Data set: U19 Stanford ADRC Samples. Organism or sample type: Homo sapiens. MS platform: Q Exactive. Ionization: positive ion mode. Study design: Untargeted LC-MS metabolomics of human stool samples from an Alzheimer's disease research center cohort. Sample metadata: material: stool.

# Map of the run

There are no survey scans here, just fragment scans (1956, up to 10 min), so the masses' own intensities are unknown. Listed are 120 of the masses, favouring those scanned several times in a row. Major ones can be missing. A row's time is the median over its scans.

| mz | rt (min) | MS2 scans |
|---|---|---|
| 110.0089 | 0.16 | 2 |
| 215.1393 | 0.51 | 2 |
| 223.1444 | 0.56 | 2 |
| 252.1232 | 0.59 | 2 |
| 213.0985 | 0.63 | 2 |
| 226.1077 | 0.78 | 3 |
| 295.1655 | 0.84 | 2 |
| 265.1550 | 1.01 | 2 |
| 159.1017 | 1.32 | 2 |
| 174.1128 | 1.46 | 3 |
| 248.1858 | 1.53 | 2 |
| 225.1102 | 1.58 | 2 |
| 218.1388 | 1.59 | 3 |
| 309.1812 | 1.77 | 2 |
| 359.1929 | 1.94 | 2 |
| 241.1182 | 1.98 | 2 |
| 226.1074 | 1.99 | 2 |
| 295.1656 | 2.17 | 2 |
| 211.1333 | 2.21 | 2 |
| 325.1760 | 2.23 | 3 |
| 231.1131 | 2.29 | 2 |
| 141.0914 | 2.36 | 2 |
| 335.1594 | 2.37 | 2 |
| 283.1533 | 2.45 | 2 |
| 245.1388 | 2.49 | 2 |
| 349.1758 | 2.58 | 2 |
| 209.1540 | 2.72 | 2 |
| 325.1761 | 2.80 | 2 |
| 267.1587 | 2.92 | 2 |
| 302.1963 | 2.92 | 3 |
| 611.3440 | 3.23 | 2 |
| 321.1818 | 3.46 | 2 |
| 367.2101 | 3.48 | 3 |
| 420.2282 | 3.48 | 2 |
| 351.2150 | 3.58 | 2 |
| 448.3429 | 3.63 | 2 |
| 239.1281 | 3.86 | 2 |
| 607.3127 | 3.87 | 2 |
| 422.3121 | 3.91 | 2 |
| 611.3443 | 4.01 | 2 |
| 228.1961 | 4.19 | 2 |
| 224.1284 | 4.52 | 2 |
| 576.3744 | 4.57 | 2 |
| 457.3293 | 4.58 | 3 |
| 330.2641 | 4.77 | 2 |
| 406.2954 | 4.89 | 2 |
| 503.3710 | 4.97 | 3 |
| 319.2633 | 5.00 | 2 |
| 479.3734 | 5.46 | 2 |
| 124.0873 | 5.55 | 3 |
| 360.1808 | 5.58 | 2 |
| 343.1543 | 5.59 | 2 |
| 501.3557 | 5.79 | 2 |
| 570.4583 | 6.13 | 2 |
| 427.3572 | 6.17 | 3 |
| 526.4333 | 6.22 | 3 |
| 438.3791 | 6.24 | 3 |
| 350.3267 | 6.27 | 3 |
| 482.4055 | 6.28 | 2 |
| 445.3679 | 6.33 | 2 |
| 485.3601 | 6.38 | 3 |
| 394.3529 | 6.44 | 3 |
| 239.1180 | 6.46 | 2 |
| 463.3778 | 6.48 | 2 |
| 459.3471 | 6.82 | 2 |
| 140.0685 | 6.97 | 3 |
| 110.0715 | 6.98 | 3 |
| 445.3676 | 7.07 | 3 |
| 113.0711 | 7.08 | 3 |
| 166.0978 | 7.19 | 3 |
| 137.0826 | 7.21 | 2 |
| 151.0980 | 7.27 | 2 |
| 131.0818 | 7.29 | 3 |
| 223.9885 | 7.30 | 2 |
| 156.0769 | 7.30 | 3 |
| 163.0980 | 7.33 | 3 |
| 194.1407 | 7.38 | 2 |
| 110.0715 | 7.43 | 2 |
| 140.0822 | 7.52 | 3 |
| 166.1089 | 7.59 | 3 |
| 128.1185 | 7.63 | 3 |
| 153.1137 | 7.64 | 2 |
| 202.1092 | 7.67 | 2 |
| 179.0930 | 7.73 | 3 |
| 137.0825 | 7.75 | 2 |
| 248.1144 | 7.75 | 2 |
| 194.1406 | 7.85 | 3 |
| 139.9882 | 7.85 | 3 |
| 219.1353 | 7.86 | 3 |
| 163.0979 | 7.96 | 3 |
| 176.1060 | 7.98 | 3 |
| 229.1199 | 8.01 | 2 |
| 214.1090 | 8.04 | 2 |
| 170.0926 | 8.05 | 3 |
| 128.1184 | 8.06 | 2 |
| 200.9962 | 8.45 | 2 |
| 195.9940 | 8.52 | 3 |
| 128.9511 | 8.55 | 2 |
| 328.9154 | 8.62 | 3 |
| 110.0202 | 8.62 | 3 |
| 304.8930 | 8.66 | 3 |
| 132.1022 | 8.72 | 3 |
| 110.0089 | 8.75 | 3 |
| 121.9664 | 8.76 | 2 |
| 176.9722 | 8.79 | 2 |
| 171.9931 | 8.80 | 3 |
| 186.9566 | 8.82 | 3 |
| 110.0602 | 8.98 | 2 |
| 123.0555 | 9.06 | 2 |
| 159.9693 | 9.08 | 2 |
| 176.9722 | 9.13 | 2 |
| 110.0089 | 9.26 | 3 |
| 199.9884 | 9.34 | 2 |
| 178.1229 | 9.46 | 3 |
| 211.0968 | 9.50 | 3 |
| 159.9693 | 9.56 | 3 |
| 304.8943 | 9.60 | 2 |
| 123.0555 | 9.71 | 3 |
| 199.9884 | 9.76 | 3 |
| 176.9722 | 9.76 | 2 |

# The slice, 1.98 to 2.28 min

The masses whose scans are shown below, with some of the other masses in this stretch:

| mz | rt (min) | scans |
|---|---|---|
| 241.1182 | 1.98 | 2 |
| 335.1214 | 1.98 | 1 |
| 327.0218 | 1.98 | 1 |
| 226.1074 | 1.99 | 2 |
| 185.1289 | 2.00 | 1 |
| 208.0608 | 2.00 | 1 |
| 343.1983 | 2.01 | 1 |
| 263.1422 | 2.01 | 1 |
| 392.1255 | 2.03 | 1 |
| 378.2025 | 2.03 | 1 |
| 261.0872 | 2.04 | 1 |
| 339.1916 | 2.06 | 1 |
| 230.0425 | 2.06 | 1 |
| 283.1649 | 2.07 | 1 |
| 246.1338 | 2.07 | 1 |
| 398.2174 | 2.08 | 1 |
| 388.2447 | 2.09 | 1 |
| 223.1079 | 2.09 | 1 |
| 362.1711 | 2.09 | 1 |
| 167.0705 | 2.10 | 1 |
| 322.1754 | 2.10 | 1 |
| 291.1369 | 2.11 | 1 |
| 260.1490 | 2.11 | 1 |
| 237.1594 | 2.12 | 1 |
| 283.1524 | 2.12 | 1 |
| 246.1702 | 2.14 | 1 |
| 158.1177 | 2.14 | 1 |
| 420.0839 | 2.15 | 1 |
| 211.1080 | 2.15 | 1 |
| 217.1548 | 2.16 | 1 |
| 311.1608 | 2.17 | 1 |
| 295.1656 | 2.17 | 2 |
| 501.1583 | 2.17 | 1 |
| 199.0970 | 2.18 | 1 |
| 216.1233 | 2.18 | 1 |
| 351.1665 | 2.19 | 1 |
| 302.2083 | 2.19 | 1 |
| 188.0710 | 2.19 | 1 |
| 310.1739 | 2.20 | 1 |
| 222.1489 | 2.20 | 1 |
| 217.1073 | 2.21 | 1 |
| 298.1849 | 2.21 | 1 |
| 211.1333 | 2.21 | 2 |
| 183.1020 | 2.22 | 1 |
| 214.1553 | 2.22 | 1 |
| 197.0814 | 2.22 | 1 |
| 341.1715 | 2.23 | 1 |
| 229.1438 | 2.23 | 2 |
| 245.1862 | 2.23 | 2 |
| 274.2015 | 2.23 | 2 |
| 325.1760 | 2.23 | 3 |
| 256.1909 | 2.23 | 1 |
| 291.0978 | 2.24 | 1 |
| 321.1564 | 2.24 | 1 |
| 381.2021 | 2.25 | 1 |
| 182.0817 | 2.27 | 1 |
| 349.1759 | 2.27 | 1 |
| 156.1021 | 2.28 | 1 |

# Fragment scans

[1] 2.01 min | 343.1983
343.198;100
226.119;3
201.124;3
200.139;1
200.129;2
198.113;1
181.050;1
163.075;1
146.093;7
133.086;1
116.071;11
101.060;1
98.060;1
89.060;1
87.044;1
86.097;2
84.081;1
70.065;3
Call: C15H27N4O5+; most likely C15H26N4O5 as [M+H]+. No structure assigned. (p = 0.73).
Peaks:
  343.198 C15H27N4O5+ precursor
  226.119 C10H16N3O3+
  201.124 C9H17N2O3+
  200.139 C9H18N3O2+
  200.129 C10H18NO3+
  198.113 C10H16NO3+
  181.050 C9H9O4+
  163.075 C10H11O2+
  146.093 C5H12N3O2+
  133.086 C6H13O3+
  116.071 C5H10NO2+
  101.060 C5H9O2+
  98.060 C5H8NO+
  89.060 C4H9O2+
  87.044 C4H7O2+
  86.097 C5H12N+
  84.081 C5H10N+
  70.065 C4H8N+

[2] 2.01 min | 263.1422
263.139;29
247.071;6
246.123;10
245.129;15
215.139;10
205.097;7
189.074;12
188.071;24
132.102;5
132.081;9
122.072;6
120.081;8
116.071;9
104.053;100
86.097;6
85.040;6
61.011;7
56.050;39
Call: C11H23N2O3S+; most likely C11H22N2O3S as [M+H]+. No structure assigned. (p = 0.97).
Candidates for C11H22N2O3S [M+H]+, with the chance of each:
  Met-Leu, CSCCC(N)C(=O)NC(CC(C)C)C(=O)O 0.20
  methionylisoleucine, CCC(C)C(NC(=O)C(N)CCSC)C(=O)O 0.17
  something else 0.63
Peaks:
  215.139 C10H19N2O3+ loss of CH4S
  132.102 C6H14NO2+
  132.081 C9H10N+
  120.081 C8H10N+
  116.071 C5H10NO2+
  104.053 C4H10NS+
  86.097 C5H12N+
  85.040 C3H5N2O+
  61.011 C2H5S+
  56.050 C3H6N+

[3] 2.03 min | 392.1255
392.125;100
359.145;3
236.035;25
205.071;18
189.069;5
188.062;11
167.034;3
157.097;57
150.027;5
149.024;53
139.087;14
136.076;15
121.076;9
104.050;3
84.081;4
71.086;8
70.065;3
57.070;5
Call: By mass alone: 157.097 C7H13N2O2+, 139.087 C7H11N2O+, 136.076 C8H10NO+, 121.076 C7H9N2+, 104.050 C7H6N+, 84.081 C5H10N+, 71.086 C5H11+, 70.065 C4H8N+, 57.070 C4H9+. Tentative formulas, best first: C16H21F3N3O3S+ 0.21; C16H23N3NaO5S+ 0.12.

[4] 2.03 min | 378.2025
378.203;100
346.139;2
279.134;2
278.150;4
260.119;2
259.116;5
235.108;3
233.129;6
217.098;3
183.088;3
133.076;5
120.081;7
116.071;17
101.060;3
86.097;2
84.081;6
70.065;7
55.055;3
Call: Best ion formula, uncertain: C19H28N3O5+. (p = 0.60).
Candidates for C19H27N3O5 [M+H]+, with the chance of each:
  Val-Tyr-Pro, CC(C)C(N)C(=O)NC(Cc1ccc(O)cc1)C(=O)N1CCCC1C(=O)O 0.13
  Tyr-Val-Pro, CC(C)C(NC(=O)C(N)Cc1ccc(O)cc1)C(=O)N1CCCC1C(=O)O 0.03
  something else 0.84
Peaks:
  378.203 C19H28N3O5+ precursor
  279.134 C14H19N2O4+ loss of C5H9NO
  278.150 C14H20N3O3+
  235.108 C12H15N2O3+
  233.129 C13H17N2O2+
  217.098 C12H13N2O2+
  133.076 C8H9N2+
  120.081 C8H10N+
  116.071 C5H10NO2+
  101.060 C5H9O2+
  86.097 C5H12N+
  84.081 C5H10N+
  70.065 C4H8N+
  55.055 C4H7+

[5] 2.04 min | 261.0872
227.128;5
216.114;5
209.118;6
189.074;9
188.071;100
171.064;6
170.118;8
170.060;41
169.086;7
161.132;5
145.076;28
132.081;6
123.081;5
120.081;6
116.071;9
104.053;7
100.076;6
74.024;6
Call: Tentatively O=C(O)C1Cc2c([nH]c3ccccc23)C(C(=O)O)N1 (C13H12N2O4, [M+H]+). (p = 0.65).
Candidates for C13H12N2O4 [M+H]+, with the chance of each:
  O=C(O)C1Cc2c([nH]c3ccccc23)C(C(=O)O)N1 0.65
  something else 0.35
Peaks:
  188.071 C11H10NO2+ loss of C2H3NO2
  170.060 C11H8NO+ loss of C2H5NO3
  145.076 C9H9N2+
  132.081 C9H10N+
  120.081 C8H10N+
  74.024 C2H4NO2+

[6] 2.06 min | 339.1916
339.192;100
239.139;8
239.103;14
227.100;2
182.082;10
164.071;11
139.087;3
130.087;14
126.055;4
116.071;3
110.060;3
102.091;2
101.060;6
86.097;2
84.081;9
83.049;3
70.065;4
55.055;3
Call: Best ion formula, uncertain: C17H27N2O5+. This scan alone may not settle the call. (p = 0.76).
Peaks:
  339.192 C17H27N2O5+ precursor
  239.139 C12H19N2O3+
  239.103 C11H15N2O4+
  182.082 C9H12NO3+
  164.071 C9H10NO2+
  139.087 C7H11N2O+
  130.087 C6H12NO2+
  126.055 C6H8NO2+
  116.071 C5H10NO2+
  110.060 C6H8NO+
  102.091 C5H12NO+
  101.060 C5H9O2+
  86.097 C5H12N+
  84.081 C5H10N+
  83.049 C5H7O+
  70.065 C4H8N+
  55.055 C4H7+

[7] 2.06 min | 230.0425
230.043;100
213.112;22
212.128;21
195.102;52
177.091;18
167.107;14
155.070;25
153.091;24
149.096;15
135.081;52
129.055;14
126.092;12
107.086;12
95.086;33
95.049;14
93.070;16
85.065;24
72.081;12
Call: The ion is C10H9NNaO4+. This ion alone may not settle the call. Much of the strong signal is not assigned to this ion.

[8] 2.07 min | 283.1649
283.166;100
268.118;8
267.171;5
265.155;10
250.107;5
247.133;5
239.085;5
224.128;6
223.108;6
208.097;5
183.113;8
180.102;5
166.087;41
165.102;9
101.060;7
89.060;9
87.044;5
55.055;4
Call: Best ion formula, uncertain: C14H23N2O4+. This ion alone may not settle the call. (p = 0.78).
Peaks:
  283.166 C14H23N2O4+ precursor
  265.155 C14H21N2O3+ loss of H2O
  224.128 C12H18NO3+ loss of C2H5NO
  223.108 C11H15N2O3+ loss of C3H8O
  208.097 C11H14NO3+ loss of C3H9NO
  183.113 C9H15N2O2+
  180.102 C10H14NO2+
  166.087 C9H12NO2+
  165.102 C9H13N2O+
  101.060 C5H9O2+
  87.044 C4H7O2+
  55.055 C4H7+

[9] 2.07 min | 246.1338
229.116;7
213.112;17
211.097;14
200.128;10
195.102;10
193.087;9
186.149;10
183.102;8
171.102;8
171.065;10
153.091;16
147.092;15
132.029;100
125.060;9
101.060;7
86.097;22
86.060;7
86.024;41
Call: Best ion formula, uncertain: C11H20NO5+. This scan alone may not settle the call. (p = 0.82).
Peaks:
  211.097 C11H15O4+ loss of H2O + NH3
  200.128 C10H18NO3+ loss of CH2O2
  193.087 C11H13O3+ loss of 2 H2O + NH3
  183.102 C10H15O3+ loss of CH5NO2
  171.102 C9H15O3+ loss of C2H5NO2
  171.065 C8H11O4+ loss of C3H9NO
  153.091 C9H13O2+ loss of C2H7NO3
  125.060 C7H9O2+
  101.060 C5H9O2+

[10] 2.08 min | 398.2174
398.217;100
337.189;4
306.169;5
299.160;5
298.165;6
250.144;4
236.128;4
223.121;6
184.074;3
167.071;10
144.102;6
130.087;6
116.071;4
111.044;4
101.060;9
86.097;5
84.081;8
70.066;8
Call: Tentative formulas, best first: C20H32NO7+ 0.65. Under C20H32NO7+: assigned product ions: 298.165 C15H24NO5+, 250.144 C14H20NO3+, 236.128 C13H18NO3+, 167.071 C9H11O3+, 111.044 C6H7O2+, 101.060 C5H9O2+.

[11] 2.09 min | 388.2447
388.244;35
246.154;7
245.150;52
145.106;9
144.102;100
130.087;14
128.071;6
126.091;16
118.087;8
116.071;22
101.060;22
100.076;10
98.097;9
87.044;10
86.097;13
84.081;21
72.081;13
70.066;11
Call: Tentative formulas, best first: C18H34N3O6+ 0.54. If right, neutral C18H33N3O6, [M+H]+. Under C18H34N3O6+: assigned ions: 245.150 C11H21N2O4+, 144.102 C7H14NO2+, 130.087 C6H12NO2+, 128.071 C6H10NO2+, 126.091 C7H12NO+, 118.087 C5H12NO2+, 116.071 C5H10NO2+, 101.060 C5H9O2+, 100.076 C5H10NO+, 98.097 C6H12N+, 87.044 C4H7O2+, 86.097 C5H12N+, 84.081 C5H10N+, 72.081 C4H10N+, 70.066 C4H8N+.

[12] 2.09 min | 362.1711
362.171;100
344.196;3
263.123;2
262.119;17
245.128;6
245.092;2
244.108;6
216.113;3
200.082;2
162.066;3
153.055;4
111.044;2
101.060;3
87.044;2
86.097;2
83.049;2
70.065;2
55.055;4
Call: Ion C18H24N3O5+; neutral C18H23N3O5, RDBE 9; structure open.
Peaks:
  362.171 C18H24N3O5+ precursor
  262.119 C13H16N3O3+
  245.128 C14H17N2O2+
  245.092 C13H13N2O3+
  244.108 C13H14N3O2+
  216.113 C12H14N3O+
  200.082 C11H10N3O+
  162.066 C8H8N3O+
  153.055 C8H9O3+
  111.044 C6H7O2+
  101.060 C5H9O2+
  87.044 C4H7O2+
  86.097 C5H12N+
  83.049 C5H7O+
  70.065 C4H8N+
  55.055 C4H7+

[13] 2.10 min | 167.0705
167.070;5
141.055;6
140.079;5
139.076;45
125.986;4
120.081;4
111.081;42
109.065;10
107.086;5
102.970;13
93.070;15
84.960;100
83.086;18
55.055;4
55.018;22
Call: The ion is C9H11O3+. (p = 0.99).
Peaks:
  167.070 C9H11O3+ precursor
  141.055 C7H9O3+ loss of C2H2
  139.076 C8H11O2+ loss of CO
  111.081 C7H11O+ loss of C2O2
  109.065 C7H9O+ loss of C2H2O2
  93.070 C7H9+ loss of C2H2O3
  83.086 C6H11+ loss of C3O3
  55.055 C4H7+
  55.018 C3H3O+

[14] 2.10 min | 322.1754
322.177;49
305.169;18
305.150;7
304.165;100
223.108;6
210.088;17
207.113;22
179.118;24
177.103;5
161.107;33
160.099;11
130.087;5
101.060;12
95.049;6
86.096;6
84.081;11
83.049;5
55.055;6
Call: Losses from the precursor: H2O to 304.165. Tentative formulas, best first: C16H24N3O4+ 0.89. If right, neutral C16H23N3O4, [M+H]+. Under C16H24N3O4+: fragment formulas: 305.150 C16H21N2O4+, 304.165 C16H22N3O3+, 223.108 C11H15N2O3+, 210.088 C9H12N3O3+, 207.113 C11H15N2O2+, 179.118 C10H15N2O+, 177.103 C10H13N2O+, 161.107 C10H13N2+, 130.087 C6H12NO2+, 101.060 C5H9O2+, 95.049 C6H7O+, 86.096 C5H12N+, 84.081 C5H10N+, 83.049 C5H7O+, 55.055 C4H7+.

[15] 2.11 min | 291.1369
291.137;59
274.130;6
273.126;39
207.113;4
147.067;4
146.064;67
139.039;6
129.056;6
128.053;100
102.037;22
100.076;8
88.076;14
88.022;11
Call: Best ion formula, uncertain: C12H23N2O4S+. This scan alone may not settle the call. (p = 0.75).
Peaks:
  291.137 C12H23N2O4S+ precursor
  207.113 C11H15N2O2+
  146.064 C6H12NOS+
  139.039 C7H7O3+
  128.053 C6H10NS+
  102.037 C4H8NS+
  100.076 C5H10NO+
  88.076 C4H10NO+
  88.022 C3H6NS+

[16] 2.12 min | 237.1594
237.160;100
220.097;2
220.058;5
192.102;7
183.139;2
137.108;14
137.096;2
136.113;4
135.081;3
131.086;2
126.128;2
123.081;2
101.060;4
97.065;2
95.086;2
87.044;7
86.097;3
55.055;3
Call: Best ion formula, uncertain: C13H21N2O2+. Possibly formed in the source. (p = 0.64).
Peaks:
  237.160 C13H21N2O2+ precursor
  192.102 C11H14NO2+ loss of C2H7N
  183.139 C11H19O2+ loss of C2H2N2
  137.108 C8H13N2+
  137.096 C9H13O+
  136.113 C9H14N+
  135.081 C9H11O+
  131.086 C10H11+
  126.128 C8H16N+
  123.081 C8H11O+
  101.060 C5H9O2+
  97.065 C6H9O+
  95.086 C7H11+
  87.044 C4H7O2+
  86.097 C5H12N+
  55.055 C4H7+

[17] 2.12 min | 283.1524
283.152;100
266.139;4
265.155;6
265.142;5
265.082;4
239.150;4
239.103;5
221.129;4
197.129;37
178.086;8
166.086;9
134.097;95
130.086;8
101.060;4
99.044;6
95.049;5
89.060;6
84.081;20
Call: By mass alone: 134.097 C9H12N+, 130.086 C6H12NO2+, 99.044 C5H7O2+, 95.049 C6H7O+, 89.060 C4H9O2+, 84.081 C5H10N+.

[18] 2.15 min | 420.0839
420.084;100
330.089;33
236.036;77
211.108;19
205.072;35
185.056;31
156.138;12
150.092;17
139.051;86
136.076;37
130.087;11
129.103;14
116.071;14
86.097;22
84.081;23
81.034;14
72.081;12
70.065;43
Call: By mass alone: 156.138 C9H18NO+, 150.092 C9H12NO+, 139.051 C6H7N2O2+, 136.076 C8H10NO+, 130.087 C6H12NO2+, 129.103 C6H13N2O+, 116.071 C5H10NO2+, 86.097 C5H12N+, 84.081 C5H10N+, 81.034 C5H5O+, 72.081 C4H10N+, 70.065 C4H8N+. Tentative formulas, best first: C13H20N5O7P2+ 0.24.

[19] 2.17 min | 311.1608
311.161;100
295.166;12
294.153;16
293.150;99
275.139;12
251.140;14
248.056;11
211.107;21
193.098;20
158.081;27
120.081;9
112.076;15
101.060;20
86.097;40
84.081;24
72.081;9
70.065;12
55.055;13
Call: Best ion formula, uncertain: C15H23N2O5+. (p = 0.64).
Peaks:
  311.161 C15H23N2O5+ precursor
  293.150 C15H21N2O4+ loss of H2O
  275.139 C15H19N2O3+ loss of 2 H2O
  251.140 C13H19N2O3+ loss of C2H4O2
  193.098 C10H13N2O2+
  158.081 C7H12NO3+
  120.081 C8H10N+
  112.076 C6H10NO+
  101.060 C5H9O2+
  86.097 C5H12N+
  84.081 C5H10N+
  72.081 C4H10N+
  70.065 C4H8N+
  55.055 C4H7+

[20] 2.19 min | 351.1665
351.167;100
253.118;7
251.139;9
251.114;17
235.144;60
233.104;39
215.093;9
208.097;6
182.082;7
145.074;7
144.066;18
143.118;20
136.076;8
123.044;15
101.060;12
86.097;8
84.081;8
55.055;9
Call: C16H23N4O5+; most likely C16H22N4O5 as [M+H]+. No structure assigned. (p = 0.84).
Peaks:
  351.167 C16H23N4O5+ precursor
  253.118 C12H17N2O4+ loss of C4H6N2O
  251.139 C13H19N2O3+
  251.114 C11H15N4O3+
  235.144 C13H19N2O2+
  233.104 C11H13N4O2+
  208.097 C11H14NO3+
  182.082 C9H12NO3+
  144.066 C6H10NO3+
  143.118 C7H15N2O+
  136.076 C8H10NO+
  123.044 C7H7O2+
  101.060 C5H9O2+
  86.097 C5H12N+
  84.081 C5H10N+
  55.055 C4H7+

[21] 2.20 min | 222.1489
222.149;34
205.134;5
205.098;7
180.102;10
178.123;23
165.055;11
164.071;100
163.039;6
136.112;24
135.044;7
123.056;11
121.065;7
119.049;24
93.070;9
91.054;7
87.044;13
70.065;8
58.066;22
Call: Best ion formula, uncertain: C13H20NO2+. (p = 0.85).
Peaks:
  222.149 C13H20NO2+ precursor
  180.102 C10H14NO2+ loss of C3H6
  178.123 C11H16NO+ loss of C2H4O
  164.071 C9H10NO2+ loss of C4H10
  136.112 C9H14N+ loss of C4H6O2
  135.044 C8H7O2+ loss of C5H13N
  121.065 C8H9O+
  119.049 C8H7O+
  93.070 C7H9+
  91.054 C7H7+
  87.044 C4H7O2+
  70.065 C4H8N+
  58.066 C3H8N+

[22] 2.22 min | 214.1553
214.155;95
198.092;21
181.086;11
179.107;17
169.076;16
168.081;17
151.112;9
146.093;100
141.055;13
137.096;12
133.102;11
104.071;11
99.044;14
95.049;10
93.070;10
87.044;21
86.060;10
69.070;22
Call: C10H20N3O2+; most likely C10H19N3O2 as [M+H]+. No structure assigned. (p = 0.87).
Candidates for C10H19N3O2 [M+H]+, with the chance of each:
  N-(3-carboxypropyl)-N-(3-methyl-2-butenyl) guanidine, CC(C)=CCN(CCCC(=O)O)C(=N)N 0.12
  CC(C)=CCNC(N)=NCCCC(=O)O 0.06
  CC(C)=CCOC(=O)CCCN=C(N)N (in silico) 0.04
  something else 0.78
Peaks:
  214.155 C10H20N3O2+ precursor
  146.093 C5H12N3O2+ loss of C5H8
  137.096 C9H13O+ loss of CH7N3O
  104.071 C4H10NO2+
  99.044 C5H7O2+
  95.049 C6H7O+
  93.070 C7H9+
  87.044 C4H7O2+
  86.060 C4H8NO+
  69.070 C5H9+

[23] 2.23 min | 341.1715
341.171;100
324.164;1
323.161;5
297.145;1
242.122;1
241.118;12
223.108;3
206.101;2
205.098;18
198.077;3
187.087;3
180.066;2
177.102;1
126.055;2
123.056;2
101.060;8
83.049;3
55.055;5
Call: C16H25N2O6+; most likely C16H24N2O6 as [M+H]+. No structure assigned. (p = 0.77).
Peaks:
  341.171 C16H25N2O6+ precursor
  323.161 C16H23N2O5+ loss of H2O
  297.145 C14H21N2O5+ loss of C2H4O
  241.118 C11H17N2O4+
  223.108 C11H15N2O3+
  205.098 C11H13N2O2+
  198.077 C9H12NO4+
  187.087 C11H11N2O+
  180.066 C9H10NO3+
  177.102 C10H13N2O+
  126.055 C6H8NO2+
  123.056 C6H7N2O+
  101.060 C5H9O2+
  83.049 C5H7O+
  55.055 C4H7+

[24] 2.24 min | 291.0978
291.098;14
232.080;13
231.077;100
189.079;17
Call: Best ion formula, uncertain: C14H15N2O5+. This scan alone may not settle the call. (p = 0.77).
Peaks:
  291.098 C14H15N2O5+ precursor
  231.077 C12H11N2O3+ loss of C2H4O2
  189.079 C11H11NO2+•

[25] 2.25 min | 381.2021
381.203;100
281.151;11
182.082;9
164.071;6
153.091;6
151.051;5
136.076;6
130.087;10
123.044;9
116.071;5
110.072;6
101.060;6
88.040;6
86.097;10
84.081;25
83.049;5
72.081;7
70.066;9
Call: Tentative formulas, best first: C19H29N2O6+ 0.71. If right, neutral C19H28N2O6, [M+H]+. Under C19H29N2O6+: peaks explained: 281.151 C14H21N2O4+, 182.082 C9H12NO3+, 164.071 C9H10NO2+, 153.091 C9H13O2+, 151.051 C7H7N2O2+, 136.076 C8H10NO+, 130.087 C6H12NO2+, 123.044 C7H7O2+, 116.071 C5H10NO2+, 101.060 C5H9O2+, 88.040 C3H6NO2+, 86.097 C5H12N+, 84.081 C5H10N+, 83.049 C5H7O+, 72.081 C4H10N+, 70.066 C4H8N+.

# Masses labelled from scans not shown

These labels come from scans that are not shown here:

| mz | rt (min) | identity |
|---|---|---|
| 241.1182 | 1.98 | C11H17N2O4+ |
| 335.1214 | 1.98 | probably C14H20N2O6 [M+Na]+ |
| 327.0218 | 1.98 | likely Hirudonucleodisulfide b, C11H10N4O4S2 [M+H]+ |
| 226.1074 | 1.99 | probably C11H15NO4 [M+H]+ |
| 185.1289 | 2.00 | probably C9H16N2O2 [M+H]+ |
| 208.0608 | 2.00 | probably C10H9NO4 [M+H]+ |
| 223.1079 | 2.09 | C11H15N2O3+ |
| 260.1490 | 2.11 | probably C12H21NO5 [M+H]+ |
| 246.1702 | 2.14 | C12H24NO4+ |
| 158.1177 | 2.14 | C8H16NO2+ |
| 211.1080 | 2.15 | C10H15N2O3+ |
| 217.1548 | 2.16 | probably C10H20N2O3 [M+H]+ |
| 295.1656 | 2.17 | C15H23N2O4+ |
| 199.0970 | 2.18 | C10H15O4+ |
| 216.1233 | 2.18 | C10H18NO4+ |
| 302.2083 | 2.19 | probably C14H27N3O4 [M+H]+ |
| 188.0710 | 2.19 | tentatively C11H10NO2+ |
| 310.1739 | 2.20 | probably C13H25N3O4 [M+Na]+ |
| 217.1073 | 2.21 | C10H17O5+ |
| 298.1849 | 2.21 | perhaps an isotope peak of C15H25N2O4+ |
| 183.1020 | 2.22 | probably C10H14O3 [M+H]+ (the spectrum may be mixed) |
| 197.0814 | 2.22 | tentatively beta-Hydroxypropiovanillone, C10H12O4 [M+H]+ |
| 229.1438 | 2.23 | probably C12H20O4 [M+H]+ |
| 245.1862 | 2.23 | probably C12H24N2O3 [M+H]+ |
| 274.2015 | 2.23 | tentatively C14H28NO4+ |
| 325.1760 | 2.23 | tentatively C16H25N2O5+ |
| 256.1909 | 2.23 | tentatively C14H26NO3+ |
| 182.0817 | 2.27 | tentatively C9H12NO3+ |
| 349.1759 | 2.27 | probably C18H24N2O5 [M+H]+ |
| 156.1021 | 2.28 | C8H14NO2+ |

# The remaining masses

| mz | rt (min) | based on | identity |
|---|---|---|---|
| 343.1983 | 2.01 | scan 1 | probably C15H26N4O5 [M+H]+ |
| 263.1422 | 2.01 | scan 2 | probably C11H22N2O3S [M+H]+ |
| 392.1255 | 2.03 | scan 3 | unknown |
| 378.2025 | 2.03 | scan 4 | tentatively C19H28N3O5+ |
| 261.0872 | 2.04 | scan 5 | tentatively O=C(O)C1Cc2c([nH]c3ccccc23)C(C(=O)O)N1, C13H12N2O4 [M+H]+ |
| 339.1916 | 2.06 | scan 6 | tentatively C17H27N2O5+ |
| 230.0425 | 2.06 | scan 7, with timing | probably [M+Na]+ of the molecule that gives 208.0608 (C10H9NO4) |
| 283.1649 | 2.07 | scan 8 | tentatively C14H23N2O4+ |
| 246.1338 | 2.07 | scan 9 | tentatively C11H20NO5+ |
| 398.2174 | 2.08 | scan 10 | unknown |
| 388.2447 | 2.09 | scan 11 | unknown |
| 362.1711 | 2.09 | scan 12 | C18H24N3O5+ |
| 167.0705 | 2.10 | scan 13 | C9H11O3+ |
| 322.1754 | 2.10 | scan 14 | unknown |
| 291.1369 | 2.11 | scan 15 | tentatively C12H23N2O4S+ |
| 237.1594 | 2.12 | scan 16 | tentatively C13H21N2O2+ |
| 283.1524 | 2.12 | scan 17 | unknown |
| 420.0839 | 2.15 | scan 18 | unknown |
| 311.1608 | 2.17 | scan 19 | tentatively C15H23N2O5+ |
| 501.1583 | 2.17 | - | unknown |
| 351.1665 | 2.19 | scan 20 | probably C16H22N4O5 [M+H]+ |
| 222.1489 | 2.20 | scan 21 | tentatively C13H20NO2+ |
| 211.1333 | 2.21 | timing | probably [M+H-H2O]+ of the molecule that gives 229.1438 (C12H20O4) |
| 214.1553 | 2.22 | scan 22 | probably C10H19N3O2 [M+H]+ |
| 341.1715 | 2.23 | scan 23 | probably C16H24N2O6 [M+H]+ |
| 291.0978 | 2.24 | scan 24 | tentatively C14H15N2O5+ |
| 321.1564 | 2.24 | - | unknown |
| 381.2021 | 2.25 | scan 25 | unknown |

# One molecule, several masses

- At 2.00 min, 2 masses probably come from one molecule, C10H9NO4: 208.0608 [M+H]+ and 230.0425 [M+Na]+.
- At 2.23 min, 2 masses probably come from one molecule, C12H20O4: 229.1438 [M+H]+ and 211.1333 [M+H-H2O]+.